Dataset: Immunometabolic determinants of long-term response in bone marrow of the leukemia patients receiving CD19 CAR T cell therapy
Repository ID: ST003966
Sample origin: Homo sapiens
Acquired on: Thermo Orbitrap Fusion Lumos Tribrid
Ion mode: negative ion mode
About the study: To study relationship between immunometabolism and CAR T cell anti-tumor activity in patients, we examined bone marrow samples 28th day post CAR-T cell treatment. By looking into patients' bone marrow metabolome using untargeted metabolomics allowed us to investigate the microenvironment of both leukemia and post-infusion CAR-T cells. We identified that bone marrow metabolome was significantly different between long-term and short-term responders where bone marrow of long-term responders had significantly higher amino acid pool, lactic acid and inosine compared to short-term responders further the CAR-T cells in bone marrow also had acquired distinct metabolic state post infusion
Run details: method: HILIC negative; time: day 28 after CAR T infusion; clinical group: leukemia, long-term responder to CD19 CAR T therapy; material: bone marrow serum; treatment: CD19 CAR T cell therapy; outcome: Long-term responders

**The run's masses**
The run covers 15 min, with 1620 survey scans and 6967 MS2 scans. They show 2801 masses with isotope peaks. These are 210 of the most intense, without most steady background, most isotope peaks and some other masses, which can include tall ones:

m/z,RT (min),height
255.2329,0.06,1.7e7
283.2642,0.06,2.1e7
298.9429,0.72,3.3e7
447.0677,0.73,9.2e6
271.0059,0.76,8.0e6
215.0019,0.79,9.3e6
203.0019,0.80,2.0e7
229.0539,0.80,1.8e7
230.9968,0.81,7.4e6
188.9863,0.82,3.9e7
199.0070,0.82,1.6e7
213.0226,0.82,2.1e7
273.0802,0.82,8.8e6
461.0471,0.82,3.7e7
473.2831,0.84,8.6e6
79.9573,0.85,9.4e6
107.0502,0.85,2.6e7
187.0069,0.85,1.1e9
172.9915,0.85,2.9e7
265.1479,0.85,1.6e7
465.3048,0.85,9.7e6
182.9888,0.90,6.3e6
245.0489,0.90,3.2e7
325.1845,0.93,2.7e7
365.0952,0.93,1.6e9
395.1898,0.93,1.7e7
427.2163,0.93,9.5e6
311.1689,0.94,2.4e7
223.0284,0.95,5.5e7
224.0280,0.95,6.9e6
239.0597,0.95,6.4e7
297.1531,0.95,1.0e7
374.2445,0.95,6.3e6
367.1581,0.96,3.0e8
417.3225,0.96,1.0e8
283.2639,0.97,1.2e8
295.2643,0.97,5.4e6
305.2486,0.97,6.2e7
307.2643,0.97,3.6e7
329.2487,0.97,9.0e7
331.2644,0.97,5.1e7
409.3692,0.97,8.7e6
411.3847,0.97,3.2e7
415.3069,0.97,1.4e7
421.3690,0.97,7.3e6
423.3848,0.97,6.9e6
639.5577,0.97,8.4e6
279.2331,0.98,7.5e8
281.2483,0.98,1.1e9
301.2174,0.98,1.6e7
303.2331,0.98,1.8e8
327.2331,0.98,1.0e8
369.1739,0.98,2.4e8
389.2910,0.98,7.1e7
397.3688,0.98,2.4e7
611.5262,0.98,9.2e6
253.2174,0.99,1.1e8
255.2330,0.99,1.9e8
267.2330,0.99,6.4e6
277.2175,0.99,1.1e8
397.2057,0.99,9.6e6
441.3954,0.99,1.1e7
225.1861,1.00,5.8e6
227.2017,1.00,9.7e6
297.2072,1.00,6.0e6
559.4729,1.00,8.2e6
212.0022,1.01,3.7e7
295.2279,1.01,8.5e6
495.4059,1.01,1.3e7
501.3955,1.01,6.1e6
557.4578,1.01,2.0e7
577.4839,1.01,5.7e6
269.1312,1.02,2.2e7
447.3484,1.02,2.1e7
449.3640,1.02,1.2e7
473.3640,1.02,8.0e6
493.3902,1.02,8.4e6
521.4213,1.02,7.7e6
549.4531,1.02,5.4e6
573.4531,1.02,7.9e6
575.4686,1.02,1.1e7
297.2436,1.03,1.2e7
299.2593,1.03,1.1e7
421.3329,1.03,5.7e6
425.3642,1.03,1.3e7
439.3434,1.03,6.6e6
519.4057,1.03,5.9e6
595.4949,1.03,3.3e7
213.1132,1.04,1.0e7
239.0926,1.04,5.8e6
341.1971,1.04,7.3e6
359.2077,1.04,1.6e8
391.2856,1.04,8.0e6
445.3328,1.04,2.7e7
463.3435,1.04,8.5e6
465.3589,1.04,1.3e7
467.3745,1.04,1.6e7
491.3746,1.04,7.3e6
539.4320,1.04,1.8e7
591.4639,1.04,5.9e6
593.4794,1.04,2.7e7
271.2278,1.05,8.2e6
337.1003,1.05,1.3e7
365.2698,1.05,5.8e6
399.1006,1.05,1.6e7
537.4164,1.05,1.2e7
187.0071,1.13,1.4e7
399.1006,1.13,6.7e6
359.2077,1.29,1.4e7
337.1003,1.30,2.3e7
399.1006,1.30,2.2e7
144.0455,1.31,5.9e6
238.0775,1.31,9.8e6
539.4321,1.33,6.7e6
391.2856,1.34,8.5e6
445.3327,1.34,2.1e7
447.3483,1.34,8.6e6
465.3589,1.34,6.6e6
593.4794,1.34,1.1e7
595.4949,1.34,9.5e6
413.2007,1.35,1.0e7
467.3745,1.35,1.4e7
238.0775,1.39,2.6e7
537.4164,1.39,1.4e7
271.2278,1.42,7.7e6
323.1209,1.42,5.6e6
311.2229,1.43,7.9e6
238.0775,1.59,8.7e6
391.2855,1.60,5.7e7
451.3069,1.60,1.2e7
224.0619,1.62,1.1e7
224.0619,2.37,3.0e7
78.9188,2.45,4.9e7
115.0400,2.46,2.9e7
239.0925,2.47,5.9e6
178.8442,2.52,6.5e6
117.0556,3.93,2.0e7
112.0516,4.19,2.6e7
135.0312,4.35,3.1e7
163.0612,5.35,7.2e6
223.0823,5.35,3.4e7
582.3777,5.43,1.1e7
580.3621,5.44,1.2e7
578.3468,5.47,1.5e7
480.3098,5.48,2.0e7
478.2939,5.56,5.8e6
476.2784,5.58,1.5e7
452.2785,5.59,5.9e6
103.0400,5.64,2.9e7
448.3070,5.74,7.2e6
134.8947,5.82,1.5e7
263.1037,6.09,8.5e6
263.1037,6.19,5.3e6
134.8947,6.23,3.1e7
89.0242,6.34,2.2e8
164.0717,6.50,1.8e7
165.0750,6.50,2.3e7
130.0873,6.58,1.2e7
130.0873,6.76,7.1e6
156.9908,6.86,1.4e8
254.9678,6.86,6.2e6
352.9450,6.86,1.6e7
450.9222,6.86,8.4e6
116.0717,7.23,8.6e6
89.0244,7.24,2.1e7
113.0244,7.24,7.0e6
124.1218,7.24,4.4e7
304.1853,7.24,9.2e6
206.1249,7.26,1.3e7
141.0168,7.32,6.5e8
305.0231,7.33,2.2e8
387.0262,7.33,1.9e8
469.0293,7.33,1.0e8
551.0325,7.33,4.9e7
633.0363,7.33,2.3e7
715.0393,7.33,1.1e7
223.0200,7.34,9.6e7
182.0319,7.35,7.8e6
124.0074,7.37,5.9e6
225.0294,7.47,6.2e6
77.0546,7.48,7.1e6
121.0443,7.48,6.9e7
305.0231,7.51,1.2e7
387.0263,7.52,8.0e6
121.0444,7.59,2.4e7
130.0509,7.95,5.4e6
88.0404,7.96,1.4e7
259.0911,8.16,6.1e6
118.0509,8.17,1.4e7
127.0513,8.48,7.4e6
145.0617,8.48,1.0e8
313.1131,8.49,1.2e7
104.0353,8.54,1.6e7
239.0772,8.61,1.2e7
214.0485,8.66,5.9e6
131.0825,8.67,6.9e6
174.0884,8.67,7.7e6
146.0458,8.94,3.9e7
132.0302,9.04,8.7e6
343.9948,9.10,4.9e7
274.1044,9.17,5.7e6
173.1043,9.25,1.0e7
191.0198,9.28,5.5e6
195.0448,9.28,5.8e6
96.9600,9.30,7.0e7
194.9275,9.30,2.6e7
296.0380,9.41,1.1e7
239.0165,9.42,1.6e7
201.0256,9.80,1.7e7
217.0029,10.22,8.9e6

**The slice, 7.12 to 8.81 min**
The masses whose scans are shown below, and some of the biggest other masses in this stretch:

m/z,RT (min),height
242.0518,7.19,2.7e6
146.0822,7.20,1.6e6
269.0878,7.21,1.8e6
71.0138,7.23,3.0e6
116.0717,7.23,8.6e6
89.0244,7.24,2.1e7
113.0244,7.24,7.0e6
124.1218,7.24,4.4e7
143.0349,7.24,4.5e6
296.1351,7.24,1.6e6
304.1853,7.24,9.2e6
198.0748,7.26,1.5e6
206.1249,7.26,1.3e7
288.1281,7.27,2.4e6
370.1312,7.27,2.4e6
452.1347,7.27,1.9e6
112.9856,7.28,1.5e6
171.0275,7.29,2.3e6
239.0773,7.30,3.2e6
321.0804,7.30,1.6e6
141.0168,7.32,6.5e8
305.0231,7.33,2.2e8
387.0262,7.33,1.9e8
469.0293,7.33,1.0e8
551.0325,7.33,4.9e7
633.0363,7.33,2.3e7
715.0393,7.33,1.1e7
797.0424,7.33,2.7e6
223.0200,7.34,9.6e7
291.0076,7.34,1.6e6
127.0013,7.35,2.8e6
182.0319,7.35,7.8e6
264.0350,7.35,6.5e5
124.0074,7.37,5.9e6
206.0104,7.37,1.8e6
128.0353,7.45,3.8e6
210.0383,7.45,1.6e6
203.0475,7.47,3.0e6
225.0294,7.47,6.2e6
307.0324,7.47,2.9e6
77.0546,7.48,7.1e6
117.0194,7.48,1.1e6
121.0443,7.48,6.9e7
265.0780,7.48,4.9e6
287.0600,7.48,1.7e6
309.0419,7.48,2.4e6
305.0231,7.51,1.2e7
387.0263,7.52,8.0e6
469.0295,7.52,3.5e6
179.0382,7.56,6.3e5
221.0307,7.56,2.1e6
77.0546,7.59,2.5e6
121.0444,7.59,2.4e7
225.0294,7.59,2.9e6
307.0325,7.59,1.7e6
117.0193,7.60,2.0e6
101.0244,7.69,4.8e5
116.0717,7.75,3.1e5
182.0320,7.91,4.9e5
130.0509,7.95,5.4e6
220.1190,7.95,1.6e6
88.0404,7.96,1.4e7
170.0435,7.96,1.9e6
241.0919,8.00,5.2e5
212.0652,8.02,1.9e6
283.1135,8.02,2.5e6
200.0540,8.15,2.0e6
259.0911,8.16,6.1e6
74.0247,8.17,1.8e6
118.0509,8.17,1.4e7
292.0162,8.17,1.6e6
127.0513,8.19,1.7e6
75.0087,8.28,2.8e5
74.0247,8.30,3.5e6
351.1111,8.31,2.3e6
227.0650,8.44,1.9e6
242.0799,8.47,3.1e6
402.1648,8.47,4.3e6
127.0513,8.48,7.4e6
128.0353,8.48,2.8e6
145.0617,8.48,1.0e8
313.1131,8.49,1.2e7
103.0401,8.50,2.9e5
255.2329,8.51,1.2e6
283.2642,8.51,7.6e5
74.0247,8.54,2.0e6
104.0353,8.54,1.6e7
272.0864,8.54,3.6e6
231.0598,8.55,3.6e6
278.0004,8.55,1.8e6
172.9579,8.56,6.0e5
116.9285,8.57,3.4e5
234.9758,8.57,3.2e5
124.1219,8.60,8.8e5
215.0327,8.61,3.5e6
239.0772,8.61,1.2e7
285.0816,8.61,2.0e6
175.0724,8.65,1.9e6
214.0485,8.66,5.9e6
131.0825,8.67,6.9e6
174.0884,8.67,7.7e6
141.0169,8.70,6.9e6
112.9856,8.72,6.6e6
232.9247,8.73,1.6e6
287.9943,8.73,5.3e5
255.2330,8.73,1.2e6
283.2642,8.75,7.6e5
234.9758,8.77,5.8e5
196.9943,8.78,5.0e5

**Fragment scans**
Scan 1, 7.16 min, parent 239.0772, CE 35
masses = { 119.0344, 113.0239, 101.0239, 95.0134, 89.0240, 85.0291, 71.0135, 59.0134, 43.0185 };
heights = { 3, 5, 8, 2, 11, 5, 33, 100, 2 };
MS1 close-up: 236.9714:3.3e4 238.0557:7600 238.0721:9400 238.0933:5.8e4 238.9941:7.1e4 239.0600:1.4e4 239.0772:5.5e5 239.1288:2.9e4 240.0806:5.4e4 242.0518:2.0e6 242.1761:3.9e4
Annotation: Ion formula C8H15O8-; adduct and structure open. Confidence 0.99.
Peaks: 113.0239 C5H5O3-; 101.0239 C4H5O3-; 89.0240 C3H5O3-; 85.0291 C4H5O2-; 71.0135 C3H3O2-; 59.0134 C2H3O2-

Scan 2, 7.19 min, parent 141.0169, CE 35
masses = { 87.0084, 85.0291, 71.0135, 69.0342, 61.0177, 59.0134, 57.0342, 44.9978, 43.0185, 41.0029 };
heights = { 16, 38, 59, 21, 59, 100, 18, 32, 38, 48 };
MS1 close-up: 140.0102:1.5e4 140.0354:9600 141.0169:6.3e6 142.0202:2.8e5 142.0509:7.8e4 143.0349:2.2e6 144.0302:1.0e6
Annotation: Small ions: 87.0084 C3H3O3-, 85.0291 C4H5O2-, 71.0135 C3H3O2-, 69.0342 C4H5O-, 59.0134 C2H3O2-, 57.0342 C3H5O-, 43.0185 C2H3O-, 41.0029 C2HO-.

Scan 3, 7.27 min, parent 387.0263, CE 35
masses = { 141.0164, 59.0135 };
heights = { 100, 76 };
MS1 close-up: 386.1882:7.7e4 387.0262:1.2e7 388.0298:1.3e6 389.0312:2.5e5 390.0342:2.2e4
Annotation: Reads as salt cluster ion (C10H15O10Na4-). Confidence 0.86.

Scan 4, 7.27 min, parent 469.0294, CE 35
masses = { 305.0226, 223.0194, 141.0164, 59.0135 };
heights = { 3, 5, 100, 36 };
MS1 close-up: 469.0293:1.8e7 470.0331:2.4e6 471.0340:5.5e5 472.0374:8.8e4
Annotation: Reads as salt cluster ion (C12H18O12Na5-). Confidence 0.92.

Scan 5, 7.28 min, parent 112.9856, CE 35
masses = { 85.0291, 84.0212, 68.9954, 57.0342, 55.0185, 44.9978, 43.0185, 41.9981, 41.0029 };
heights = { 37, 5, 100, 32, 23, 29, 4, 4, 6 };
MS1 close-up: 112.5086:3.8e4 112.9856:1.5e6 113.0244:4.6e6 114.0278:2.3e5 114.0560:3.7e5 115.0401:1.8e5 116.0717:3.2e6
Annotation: [M-H]- of C2HF3O2, probably Trifluoroacetic acid, O=C(O)C(F)(F)F. Some main peaks are unassigned, so the spectrum may be mixed. The spectrum may be mixed.

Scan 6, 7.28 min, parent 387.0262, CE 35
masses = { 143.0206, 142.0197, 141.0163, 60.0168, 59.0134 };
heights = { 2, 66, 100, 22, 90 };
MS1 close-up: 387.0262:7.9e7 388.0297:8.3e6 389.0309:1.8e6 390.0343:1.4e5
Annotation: Reads as salt cluster ion (C10H15O10Na4-). Confidence 0.86.

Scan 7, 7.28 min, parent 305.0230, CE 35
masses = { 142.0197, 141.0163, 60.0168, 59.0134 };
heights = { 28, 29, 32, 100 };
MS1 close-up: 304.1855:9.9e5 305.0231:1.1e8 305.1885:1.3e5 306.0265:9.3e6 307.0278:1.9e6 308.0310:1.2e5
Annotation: Reads as salt cluster ion (C8H12O8Na3-). Confidence 0.96.

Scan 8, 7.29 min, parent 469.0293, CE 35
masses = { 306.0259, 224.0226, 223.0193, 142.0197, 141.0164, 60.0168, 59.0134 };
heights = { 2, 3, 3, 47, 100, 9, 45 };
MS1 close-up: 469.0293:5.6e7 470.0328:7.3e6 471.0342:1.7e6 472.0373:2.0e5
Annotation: Reads as salt cluster ion (C12H18O12Na5-). Confidence 0.61.

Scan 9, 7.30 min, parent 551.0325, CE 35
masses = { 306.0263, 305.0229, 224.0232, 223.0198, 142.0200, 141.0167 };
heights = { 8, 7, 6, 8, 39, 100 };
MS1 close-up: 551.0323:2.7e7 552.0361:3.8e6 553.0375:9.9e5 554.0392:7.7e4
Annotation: Reads as salt cluster ion (C14H21O14Na6-). Confidence 0.70.

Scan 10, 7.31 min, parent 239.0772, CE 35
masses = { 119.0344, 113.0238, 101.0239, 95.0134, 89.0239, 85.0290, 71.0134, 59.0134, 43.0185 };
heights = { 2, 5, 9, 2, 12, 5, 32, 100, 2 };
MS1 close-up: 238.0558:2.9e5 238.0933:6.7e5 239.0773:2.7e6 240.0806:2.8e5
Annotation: Ion formula C8H15O8-; adduct and structure open. Confidence 0.99.
Peaks: 113.0238 C5H5O3-; 101.0239 C4H5O3-; 89.0239 C3H5O3-; 85.0290 C4H5O2-; 71.0134 C3H3O2-; 59.0134 C2H3O2-

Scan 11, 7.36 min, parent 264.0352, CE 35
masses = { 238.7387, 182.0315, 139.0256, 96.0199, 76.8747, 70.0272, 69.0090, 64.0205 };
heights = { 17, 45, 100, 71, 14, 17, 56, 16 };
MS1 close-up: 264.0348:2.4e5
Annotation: Small ions: 96.0199 C3H2N3O-, 69.0090 C2HN2O-.

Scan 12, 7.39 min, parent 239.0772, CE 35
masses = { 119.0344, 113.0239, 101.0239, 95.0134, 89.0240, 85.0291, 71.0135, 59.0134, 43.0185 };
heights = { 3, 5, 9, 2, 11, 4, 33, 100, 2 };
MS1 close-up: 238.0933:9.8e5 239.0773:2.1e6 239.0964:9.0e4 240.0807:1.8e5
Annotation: Ion formula C8H15O8-; adduct and structure open. Confidence 0.99.
Peaks: 113.0239 C5H5O3-; 101.0239 C4H5O3-; 89.0240 C3H5O3-; 85.0291 C4H5O2-; 71.0135 C3H3O2-; 59.0134 C2H3O2-

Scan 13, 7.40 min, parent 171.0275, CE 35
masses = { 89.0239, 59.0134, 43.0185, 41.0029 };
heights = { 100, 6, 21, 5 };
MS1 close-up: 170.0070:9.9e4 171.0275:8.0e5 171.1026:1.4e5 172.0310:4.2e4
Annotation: Ion formula C5H8NaO5-; adduct and structure open. Another ion of the same compound would help confirm this. Confidence 0.95.
Peaks: 89.0239 C3H5O3- (C2H3NaO2 lost); 59.0134 C2H3O2-; 43.0185 C2H3O-; 41.0029 C2HO-

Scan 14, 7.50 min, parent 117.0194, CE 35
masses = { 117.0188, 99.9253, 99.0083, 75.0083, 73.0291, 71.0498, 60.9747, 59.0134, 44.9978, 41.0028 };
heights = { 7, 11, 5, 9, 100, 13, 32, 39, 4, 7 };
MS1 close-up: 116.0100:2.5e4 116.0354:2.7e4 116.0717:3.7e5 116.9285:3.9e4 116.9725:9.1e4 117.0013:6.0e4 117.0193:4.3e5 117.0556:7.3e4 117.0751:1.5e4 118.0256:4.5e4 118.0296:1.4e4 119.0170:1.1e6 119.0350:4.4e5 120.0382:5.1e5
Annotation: Ion formula C4H5O4-; adduct and structure open. Confidence 1.00.
Peaks: 117.0188 C4H5O4- precursor; 99.0083 C4H3O3- (H2O lost); 75.0083 C2H3O3- (C2H2O lost); 73.0291 C3H5O2- (CO2 lost); 59.0134 C2H3O2- (C2H2O2 lost); 41.0028 C2HO- (C2H4O3 lost)

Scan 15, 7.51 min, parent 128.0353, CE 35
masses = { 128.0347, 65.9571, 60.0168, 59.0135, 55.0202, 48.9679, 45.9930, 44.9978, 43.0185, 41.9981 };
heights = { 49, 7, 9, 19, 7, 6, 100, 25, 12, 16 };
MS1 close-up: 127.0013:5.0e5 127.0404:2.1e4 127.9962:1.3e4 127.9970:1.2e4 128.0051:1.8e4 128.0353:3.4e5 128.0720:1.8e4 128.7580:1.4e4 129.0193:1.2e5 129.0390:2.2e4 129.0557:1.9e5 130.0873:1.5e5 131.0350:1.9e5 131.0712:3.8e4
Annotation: Ion formula C5H6NO3-; adduct and structure open. Confidence 0.98.
Peaks: 128.0347 C5H6NO3- precursor; 59.0135 C2H3O2- (C3H3NO lost); 44.9978 CHO2- (C4H5NO lost); 43.0185 C2H3O- (C3H3NO2 lost); 41.9981 CNO- (C4H6O2 lost)

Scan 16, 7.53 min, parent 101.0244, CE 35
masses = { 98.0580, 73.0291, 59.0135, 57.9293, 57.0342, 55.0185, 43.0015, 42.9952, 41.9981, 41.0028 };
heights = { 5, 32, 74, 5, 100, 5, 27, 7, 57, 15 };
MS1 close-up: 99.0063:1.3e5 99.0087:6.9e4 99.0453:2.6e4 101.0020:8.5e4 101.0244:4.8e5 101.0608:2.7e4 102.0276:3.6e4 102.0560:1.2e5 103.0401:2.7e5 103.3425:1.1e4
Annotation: Ion formula C4H5O3-; adduct and structure open. Confidence 1.00.
Peaks: 73.0291 C3H5O2- (CO lost); 59.0135 C2H3O2- (C2H2O lost); 57.0342 C3H5O- (CO2 lost); 55.0185 C3H3O- (CH2O2 lost); 41.0028 C2HO- (C2H4O2 lost)

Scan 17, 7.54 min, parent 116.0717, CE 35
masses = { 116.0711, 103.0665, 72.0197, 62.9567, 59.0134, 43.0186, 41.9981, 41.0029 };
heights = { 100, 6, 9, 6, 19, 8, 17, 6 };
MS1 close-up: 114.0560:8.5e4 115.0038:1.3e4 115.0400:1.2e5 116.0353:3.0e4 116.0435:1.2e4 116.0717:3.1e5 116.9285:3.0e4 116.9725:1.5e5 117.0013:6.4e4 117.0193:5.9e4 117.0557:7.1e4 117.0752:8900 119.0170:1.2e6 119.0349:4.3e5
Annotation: C5H10NO2-; most likely C5H11NO2 as [M-H]-. No structure assigned. Confidence 0.97. Class: Carboxylic acids and derivatives.
Peaks: 116.0711 C5H10NO2- precursor; 59.0134 C2H3O2- (C3H7N lost); 43.0186 C2H3O- (C3H7NO lost); 41.9981 CNO- (C4H10O lost); 41.0029 C2HO- (C3H9NO lost)

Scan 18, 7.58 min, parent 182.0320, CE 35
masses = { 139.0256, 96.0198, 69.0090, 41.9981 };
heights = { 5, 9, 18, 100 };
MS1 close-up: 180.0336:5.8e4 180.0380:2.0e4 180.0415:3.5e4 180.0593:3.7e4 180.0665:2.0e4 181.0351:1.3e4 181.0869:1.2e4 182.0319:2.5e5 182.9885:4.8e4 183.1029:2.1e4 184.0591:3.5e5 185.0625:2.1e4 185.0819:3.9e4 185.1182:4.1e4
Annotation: C5H4N5O3-; most likely C5H5N5O3 as [M-H]-. No structure assigned. Confidence 0.99.
Structure candidates for C5H5N5O3 [M-H]-, most likely first: Spiroiminodihydantoin, NC1=NC2(NC(=O)NC2=O)C(=O)N1, p=23%; 5-amino-3,7-dihydropurine-2,6,8-trione, NC12NC(=O)N=C1NC(=O)NC2=O, p=12%; 2-amino-4-hydroxy-1,9-dihydropurine-6,8-dione, NC1=NC2(O)NC(=O)N=C2C(=O)N1, p=5%; other, p=60%
Peaks: 139.0256 C4H3N4O2- (HNCO lost); 96.0198 C3H2N3O- (C2H2N2O2 lost); 69.0090 C2HN2O-; 41.9981 CNO-

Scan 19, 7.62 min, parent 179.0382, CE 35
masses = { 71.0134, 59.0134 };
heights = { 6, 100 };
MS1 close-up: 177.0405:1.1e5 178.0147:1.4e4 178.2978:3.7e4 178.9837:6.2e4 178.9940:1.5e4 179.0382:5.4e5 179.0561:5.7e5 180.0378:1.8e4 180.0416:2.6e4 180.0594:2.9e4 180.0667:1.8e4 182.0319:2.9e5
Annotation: C6H11O4S-; most likely C6H12O4S as [M-H]-. No structure assigned. Confidence 0.97. Class: Organooxygen compounds.
Peaks: 71.0134 C3H3O2-; 59.0134 C2H3O2-

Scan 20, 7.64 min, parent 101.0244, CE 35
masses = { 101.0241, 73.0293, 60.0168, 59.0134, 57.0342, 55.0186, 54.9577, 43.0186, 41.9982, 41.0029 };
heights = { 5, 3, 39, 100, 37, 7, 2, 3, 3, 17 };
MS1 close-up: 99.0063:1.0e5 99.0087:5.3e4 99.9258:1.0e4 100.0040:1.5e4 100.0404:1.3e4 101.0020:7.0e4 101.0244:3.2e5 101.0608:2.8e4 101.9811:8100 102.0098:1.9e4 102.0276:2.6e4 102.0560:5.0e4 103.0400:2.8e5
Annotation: Ion formula C4H5O3-; adduct and structure open. Confidence 1.00.
Peaks: 101.0241 C4H5O3- precursor; 59.0134 C2H3O2- (C2H2O lost); 57.0342 C3H5O- (CO2 lost); 55.0186 C3H3O- (CH2O2 lost); 41.0029 C2HO- (C2H4O2 lost)

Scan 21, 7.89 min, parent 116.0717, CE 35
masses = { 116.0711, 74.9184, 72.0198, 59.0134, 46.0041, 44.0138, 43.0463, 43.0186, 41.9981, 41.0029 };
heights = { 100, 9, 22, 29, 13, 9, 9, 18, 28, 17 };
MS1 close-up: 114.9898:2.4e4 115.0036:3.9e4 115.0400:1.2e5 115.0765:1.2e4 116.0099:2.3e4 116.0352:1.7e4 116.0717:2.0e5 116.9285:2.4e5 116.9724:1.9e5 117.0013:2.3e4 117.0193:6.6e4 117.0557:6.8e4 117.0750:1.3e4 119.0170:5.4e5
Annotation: C5H10NO2-; most likely C5H11NO2 as [M-H]-. No structure assigned. This scan alone may not settle the call. Confidence 0.80.
Peaks: 116.0711 C5H10NO2- precursor; 59.0134 C2H3O2- (C3H7N lost); 44.0138 CH2NO- (C4H8O lost); 43.0186 C2H3O- (C3H7NO lost); 41.9981 CNO- (C4H10O lost); 41.0029 C2HO- (C3H9NO lost)

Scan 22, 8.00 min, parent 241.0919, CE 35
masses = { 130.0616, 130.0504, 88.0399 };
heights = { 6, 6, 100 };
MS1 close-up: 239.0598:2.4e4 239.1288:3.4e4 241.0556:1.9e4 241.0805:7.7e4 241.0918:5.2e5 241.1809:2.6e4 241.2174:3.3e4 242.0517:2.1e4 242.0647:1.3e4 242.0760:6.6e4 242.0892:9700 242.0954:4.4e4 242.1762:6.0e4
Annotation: Small ions: 130.0504 C5H8NO3-, 88.0399 C3H6NO2-.

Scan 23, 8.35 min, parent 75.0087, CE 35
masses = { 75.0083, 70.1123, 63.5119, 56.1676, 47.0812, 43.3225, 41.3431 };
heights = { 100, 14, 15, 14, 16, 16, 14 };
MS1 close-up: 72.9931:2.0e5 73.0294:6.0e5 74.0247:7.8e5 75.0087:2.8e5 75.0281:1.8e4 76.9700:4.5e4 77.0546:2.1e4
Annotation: Ion formula C2H3O3-; adduct and structure open. Possibly formed in the source.

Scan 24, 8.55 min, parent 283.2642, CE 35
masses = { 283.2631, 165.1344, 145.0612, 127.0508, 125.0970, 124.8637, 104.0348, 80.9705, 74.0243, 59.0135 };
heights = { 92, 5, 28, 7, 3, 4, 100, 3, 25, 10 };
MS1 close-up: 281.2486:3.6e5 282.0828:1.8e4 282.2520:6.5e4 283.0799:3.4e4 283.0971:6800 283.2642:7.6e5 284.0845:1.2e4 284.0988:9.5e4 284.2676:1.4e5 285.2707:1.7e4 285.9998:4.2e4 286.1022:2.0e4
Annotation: Ion formula C18H35O2-; adduct and structure open. Some main peaks are unassigned, so the spectrum may be mixed.

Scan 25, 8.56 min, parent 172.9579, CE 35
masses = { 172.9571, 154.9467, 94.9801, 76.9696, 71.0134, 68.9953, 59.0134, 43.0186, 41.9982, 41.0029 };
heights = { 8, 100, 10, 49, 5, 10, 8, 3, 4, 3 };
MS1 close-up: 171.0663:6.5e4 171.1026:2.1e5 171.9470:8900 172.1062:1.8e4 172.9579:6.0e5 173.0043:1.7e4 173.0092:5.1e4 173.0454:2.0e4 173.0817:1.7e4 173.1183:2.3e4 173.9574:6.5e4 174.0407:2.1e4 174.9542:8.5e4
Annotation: Reads as inorganic or metal-containing ion. Confidence 0.80.

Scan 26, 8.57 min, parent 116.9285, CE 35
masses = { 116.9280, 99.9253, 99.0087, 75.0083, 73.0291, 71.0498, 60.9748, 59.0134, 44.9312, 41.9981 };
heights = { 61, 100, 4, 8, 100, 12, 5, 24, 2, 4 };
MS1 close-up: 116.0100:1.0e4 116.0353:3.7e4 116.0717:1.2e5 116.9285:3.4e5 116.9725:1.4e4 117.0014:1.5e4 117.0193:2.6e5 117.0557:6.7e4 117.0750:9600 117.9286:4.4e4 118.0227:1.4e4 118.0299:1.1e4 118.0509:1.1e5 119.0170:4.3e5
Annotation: No confident match or formula. The spectrum may be mixed.

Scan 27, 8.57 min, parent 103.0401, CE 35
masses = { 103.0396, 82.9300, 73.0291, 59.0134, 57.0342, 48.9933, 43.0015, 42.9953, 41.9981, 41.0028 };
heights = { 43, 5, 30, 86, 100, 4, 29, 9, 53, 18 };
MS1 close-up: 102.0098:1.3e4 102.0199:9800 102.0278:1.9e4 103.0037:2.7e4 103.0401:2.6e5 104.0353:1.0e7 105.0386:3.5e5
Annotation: Neutral losses: CH2O to 73.0291, CH2O2 to 57.0342. Small ions: 73.0291 C3H5O2-, 59.0134 C2H3O2-, 57.0342 C3H5O-, 41.0028 C2HO-.

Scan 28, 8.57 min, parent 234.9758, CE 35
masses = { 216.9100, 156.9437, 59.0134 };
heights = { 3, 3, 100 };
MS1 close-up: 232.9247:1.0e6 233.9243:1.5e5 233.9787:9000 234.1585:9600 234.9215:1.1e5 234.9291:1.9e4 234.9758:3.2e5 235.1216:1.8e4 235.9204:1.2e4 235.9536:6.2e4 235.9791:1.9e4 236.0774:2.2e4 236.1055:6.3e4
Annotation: Tentative formulas, best first: C6H4ClN2O6-, score 0.20. Small ions: 59.0134 C2H3O2-.

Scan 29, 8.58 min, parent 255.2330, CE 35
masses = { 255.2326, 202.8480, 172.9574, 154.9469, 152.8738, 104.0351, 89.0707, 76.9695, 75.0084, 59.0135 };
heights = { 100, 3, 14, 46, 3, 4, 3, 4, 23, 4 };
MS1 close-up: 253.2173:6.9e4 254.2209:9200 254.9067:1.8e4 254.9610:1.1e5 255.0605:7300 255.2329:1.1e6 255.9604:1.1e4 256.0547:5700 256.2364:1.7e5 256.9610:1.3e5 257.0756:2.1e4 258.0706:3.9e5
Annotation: C16H31O2-; most likely C16H32O2 as [M-H]-. No structure assigned.

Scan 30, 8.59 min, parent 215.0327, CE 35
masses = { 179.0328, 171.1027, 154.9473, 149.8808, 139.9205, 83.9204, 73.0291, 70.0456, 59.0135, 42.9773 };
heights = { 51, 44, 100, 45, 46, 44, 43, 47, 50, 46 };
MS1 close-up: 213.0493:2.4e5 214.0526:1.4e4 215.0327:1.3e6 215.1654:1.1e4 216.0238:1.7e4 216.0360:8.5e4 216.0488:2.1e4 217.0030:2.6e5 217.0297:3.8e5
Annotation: Ion formula C6H12ClO6-; adduct and structure open. Another ion of the same compound would help confirm this. Some main peaks are unassigned, so the spectrum may be mixed.

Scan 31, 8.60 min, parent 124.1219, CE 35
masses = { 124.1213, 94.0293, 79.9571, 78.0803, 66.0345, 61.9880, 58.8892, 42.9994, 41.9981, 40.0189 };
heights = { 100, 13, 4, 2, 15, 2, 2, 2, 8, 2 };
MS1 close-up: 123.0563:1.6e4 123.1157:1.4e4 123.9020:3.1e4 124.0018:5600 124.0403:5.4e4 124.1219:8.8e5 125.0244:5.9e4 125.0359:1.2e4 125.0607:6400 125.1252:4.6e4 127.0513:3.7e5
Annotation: Neutral losses: C2H6O to 78.0803.

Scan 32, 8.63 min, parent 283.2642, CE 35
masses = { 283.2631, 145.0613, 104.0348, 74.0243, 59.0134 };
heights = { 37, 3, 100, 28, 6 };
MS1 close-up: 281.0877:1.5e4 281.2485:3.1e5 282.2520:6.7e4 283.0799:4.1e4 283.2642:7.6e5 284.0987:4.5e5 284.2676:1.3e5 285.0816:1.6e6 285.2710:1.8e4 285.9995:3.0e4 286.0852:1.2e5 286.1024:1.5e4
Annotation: Ion formula C18H35O2-; adduct and structure open. Some main peaks are unassigned, so the spectrum may be mixed.

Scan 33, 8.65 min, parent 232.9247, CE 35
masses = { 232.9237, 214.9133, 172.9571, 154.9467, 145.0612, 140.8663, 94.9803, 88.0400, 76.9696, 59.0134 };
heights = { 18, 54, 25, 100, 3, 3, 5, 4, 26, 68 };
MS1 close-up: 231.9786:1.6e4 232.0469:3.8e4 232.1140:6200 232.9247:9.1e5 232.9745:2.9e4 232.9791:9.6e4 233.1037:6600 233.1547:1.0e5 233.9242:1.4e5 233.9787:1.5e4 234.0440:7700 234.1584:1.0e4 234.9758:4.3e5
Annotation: Reads as inorganic or metal-containing ion. Confidence 0.80.

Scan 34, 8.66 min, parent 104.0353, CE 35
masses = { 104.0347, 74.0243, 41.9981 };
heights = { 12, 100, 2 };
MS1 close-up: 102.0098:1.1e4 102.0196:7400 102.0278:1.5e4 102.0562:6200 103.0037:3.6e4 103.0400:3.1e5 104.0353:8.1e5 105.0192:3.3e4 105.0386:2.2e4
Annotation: [M-H]- of C3H7NO3; best candidate, uncertain: SERINE, NC(CO)C(=O)O. Confidence 0.52. Class: Carboxylic acids and derivatives.
Structure candidates for C3H7NO3 [M-H]-, most likely first: SERINE, NC(CO)C(=O)O, p=52%; other, p=48%
Peaks: 104.0347 C3H6NO3- precursor; 74.0243 C2H4NO2- (CH2O lost)

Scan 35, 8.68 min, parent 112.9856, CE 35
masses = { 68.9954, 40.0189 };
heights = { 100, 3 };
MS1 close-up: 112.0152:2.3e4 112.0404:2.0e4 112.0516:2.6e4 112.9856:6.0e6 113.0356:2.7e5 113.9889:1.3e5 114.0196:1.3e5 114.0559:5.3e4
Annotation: Tentatively Trifluoroacetic acid, O=C(O)C(F)(F)F or a related isomer (C2HF3O2, [M-H]-). Confidence 0.52. Class: Carboxylic acids and derivatives.
Structure candidates for C2HF3O2 [M-H]-, most likely first: Trifluoroacetic acid, O=C(O)C(F)(F)F, p=49%; other, p=51%
Peaks: 68.9954 CF3- (CO2 lost)

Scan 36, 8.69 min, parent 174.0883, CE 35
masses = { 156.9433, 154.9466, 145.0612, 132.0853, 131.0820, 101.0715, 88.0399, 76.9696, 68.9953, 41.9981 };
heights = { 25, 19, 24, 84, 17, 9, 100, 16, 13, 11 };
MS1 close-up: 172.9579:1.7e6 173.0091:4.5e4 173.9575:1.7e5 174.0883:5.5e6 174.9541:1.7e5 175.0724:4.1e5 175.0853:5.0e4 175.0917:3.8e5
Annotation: C6H12N3O3-; most likely C6H13N3O3 as [M-H]-. No structure assigned. Some main peaks are unassigned, so the spectrum may be mixed.

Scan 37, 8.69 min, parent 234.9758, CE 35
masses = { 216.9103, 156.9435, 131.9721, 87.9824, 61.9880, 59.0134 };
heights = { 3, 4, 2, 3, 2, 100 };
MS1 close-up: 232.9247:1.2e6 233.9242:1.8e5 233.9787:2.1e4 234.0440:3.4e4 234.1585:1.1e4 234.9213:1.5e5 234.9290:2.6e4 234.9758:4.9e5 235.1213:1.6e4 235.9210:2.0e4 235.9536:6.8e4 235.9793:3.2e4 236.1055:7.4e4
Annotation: Tentative formulas, best first: C6H4ClN2O6-, score 0.22. Small ions: 59.0134 C2H3O2-.

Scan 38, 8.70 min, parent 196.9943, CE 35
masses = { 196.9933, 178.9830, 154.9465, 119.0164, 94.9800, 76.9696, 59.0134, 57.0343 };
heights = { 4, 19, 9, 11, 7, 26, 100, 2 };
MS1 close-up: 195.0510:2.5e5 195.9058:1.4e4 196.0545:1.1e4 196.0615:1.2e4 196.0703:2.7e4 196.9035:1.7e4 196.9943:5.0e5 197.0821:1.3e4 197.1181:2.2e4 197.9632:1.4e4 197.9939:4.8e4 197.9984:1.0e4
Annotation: Tentative formulas, best first: C5H9O4S2-, score 0.71. If right, neutral C5H10O4S2, [M-H]-. If C5H9O4S2-: peaks explained: 178.9830 C5H7O3S2-, 154.9465 C2H3O4S2-, 119.0164 C4H7O2S-, 94.9800 CH3O3S-, 76.9696 CHO2S-, 59.0134 C2H3O2-. Neutral losses: H2O to 178.9830.

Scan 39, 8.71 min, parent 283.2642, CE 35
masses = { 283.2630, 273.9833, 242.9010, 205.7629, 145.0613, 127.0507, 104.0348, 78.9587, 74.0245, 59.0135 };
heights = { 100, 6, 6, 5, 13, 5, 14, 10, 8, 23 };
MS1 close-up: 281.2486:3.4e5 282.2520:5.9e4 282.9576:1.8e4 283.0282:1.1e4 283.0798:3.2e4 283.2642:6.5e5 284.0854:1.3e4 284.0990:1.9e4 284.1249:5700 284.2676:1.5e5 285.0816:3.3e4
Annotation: C18H35O2-; most likely C18H36O2 as [M-H]-. No structure assigned.

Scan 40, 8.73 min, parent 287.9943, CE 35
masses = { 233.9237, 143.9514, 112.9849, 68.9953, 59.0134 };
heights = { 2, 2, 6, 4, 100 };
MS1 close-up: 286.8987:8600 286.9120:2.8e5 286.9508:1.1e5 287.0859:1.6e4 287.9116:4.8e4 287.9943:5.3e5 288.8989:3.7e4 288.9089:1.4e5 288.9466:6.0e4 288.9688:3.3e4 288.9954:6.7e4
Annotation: Tentative formulas, best first: C8H8N3O5P2-, score 0.30. Small ions: 59.0134 C2H3O2-.

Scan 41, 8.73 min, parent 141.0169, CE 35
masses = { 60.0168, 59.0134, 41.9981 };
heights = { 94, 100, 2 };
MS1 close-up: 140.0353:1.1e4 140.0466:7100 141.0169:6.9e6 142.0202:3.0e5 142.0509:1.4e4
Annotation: Ion formula probably C4H6NaO4-. Another ion of the same compound would help confirm this. Confidence 0.87.
Peaks: 59.0134 C2H3O2- (C2H3NaO2 lost)

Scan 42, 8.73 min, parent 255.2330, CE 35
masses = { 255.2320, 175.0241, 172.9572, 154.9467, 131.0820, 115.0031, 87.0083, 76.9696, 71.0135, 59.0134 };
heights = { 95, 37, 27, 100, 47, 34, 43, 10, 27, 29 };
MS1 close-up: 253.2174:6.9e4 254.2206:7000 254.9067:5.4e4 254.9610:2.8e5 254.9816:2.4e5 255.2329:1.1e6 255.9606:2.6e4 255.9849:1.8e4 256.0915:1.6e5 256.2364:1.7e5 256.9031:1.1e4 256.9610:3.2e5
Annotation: Ion formula C16H31O2-; adduct and structure open. This scan alone may not settle the call. Some main peaks are unassigned, so the spectrum may be mixed.

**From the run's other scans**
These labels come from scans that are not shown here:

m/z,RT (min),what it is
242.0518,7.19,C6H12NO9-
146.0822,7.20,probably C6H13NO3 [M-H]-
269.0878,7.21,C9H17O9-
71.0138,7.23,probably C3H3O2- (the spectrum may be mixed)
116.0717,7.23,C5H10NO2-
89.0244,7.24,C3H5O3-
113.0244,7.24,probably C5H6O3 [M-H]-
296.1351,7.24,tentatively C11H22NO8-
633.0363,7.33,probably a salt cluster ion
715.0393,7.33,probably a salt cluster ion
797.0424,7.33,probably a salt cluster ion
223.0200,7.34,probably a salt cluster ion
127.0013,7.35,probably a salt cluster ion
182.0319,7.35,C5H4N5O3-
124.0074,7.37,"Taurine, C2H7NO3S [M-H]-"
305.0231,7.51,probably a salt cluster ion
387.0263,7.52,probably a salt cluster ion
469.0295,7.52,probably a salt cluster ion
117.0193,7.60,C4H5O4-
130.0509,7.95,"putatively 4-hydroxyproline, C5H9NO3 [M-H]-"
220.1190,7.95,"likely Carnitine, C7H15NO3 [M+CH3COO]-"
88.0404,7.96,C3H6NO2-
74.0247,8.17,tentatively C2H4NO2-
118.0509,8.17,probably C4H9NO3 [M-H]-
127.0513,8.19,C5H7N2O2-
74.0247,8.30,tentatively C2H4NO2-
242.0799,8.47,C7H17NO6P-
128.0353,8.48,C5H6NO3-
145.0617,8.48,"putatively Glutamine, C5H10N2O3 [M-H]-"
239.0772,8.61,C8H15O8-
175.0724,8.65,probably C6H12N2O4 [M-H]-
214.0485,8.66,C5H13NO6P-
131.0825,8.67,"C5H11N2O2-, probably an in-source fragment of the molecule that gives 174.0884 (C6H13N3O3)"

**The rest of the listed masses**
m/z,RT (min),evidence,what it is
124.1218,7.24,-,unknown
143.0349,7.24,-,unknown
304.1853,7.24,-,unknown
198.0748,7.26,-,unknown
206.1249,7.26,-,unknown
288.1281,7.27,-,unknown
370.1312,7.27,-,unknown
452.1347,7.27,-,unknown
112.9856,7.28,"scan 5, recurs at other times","likely Trifluoroacetic acid, C2HF3O2 [M-H]- (the spectrum may be mixed), usually a lab contaminant (perhaps background, or a peak's tail)"
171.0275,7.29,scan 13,probably C5H8NaO5-
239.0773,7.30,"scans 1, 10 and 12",C8H15O8-
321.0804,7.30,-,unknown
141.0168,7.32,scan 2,unknown
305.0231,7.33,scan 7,probably a salt cluster ion
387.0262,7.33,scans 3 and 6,probably a salt cluster ion
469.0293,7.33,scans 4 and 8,probably a salt cluster ion
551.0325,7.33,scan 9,probably a salt cluster ion
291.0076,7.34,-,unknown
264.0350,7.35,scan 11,unknown
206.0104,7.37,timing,probably [M-H+CH3COONa]- of the molecule that gives 124.0074 (Taurine)
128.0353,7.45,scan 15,C5H6NO3-
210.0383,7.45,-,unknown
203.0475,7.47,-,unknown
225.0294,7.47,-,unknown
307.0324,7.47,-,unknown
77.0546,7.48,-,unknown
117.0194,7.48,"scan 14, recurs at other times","C4H5O4- (perhaps background, or a peak's tail)"
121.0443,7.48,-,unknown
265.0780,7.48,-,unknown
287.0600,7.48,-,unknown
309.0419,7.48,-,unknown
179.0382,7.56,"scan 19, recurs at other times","probably C6H12O4S [M-H]- (perhaps background, or a peak's tail)"
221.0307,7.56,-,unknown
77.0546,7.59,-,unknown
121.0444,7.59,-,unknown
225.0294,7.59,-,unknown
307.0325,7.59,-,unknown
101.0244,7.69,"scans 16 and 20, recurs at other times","C4H5O3- (perhaps background, or a peak's tail)"
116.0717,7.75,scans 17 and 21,probably C5H11NO2 [M-H]-
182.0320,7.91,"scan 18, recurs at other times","probably C5H5N5O3 [M-H]- (perhaps background, or a peak's tail)"
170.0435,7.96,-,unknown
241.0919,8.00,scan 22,unknown
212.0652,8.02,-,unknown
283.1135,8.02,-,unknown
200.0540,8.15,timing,probably [M-H+CH3COONa]- of the molecule that gives 118.0509 (C4H9NO3)
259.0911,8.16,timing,probably [2M+Na-2H]- of the molecule that gives 118.0509 (C4H9NO3)
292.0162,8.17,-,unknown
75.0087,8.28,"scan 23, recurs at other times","probably C2H3O3- (perhaps background, or a peak's tail)"
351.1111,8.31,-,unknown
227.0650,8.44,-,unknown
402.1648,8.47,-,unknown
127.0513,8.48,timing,probably [M-H-H2O]- of the molecule that gives 145.0617 (putatively Glutamine)
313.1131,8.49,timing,probably [2M+Na-2H]- of the molecule that gives 145.0617 (putatively Glutamine)
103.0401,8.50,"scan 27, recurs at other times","unknown (perhaps background, or a peak's tail)"
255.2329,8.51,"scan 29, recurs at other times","probably C16H32O2 [M-H]- (perhaps background, or a peak's tail)"
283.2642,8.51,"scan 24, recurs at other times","probably C18H35O2- (the spectrum may be mixed) (perhaps background, or a peak's tail)"
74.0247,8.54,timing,probably an in-source fragment of the molecule that gives 104.0353 (tentatively SERINE)
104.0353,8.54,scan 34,"tentatively SERINE, C3H7NO3 [M-H]-"
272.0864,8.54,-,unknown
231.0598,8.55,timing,probably [2M+Na-2H]- of the molecule that gives 104.0353 (tentatively SERINE)
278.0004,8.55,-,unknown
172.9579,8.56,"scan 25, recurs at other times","probably an inorganic or metal-containing ion (perhaps background, or a peak's tail)"
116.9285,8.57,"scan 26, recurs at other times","unknown (perhaps background, or a peak's tail)"
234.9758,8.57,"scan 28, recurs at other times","unknown (perhaps background, or a peak's tail)"
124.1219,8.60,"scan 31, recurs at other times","unknown (perhaps background, or a peak's tail)"
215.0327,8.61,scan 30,probably C6H12ClO6- (the spectrum may be mixed)
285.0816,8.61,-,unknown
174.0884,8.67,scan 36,probably C6H13N3O3 [M-H]- (the spectrum may be mixed)
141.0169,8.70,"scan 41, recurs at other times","tentatively C4H6NaO4- (perhaps background, or a peak's tail)"
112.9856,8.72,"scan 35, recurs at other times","tentatively Trifluoroacetic acid or an isomer, C2HF3O2 [M-H]-, usually a lab contaminant (perhaps background, or a peak's tail)"
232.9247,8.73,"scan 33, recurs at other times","probably an inorganic or metal-containing ion (perhaps background, or a peak's tail)"
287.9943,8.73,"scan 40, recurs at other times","unknown (perhaps background, or a peak's tail)"
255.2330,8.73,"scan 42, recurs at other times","probably C16H31O2- (the spectrum may be mixed) (perhaps background, or a peak's tail)"
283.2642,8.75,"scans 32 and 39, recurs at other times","probably C18H36O2 [M-H]- (perhaps background, or a peak's tail)"
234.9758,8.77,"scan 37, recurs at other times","unknown (perhaps background, or a peak's tail)"
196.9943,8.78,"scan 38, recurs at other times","unknown (perhaps background, or a peak's tail)"

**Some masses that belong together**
- At 7.37 min, 2 masses probably come from one molecule, Taurine (C2H7NO3S): 124.0074 [M-H]- and 206.0104 [M-H+CH3COONa]-.
- At 8.17 min, 3 masses probably come from one molecule, C4H9NO3: 118.0509 [M-H]-, 200.0540 [M-H+CH3COONa]- and 259.0911 [2M+Na-2H]-.
- At 8.48 min, 3 masses probably come from one molecule, putatively Glutamine (C5H10N2O3): 145.0617 [M-H]-, 127.0513 [M-H-H2O]- and 313.1131 [2M+Na-2H]-.
- At 8.54 min, 3 masses probably come from one molecule, tentatively SERINE (C3H7NO3): 104.0353 [M-H]-, 231.0598 [2M+Na-2H]- and 74.0247 fragment.
- At 8.67 min, 2 masses probably come from one molecule, C6H13N3O3: 174.0884 [M-H]- and 131.0825 fragment.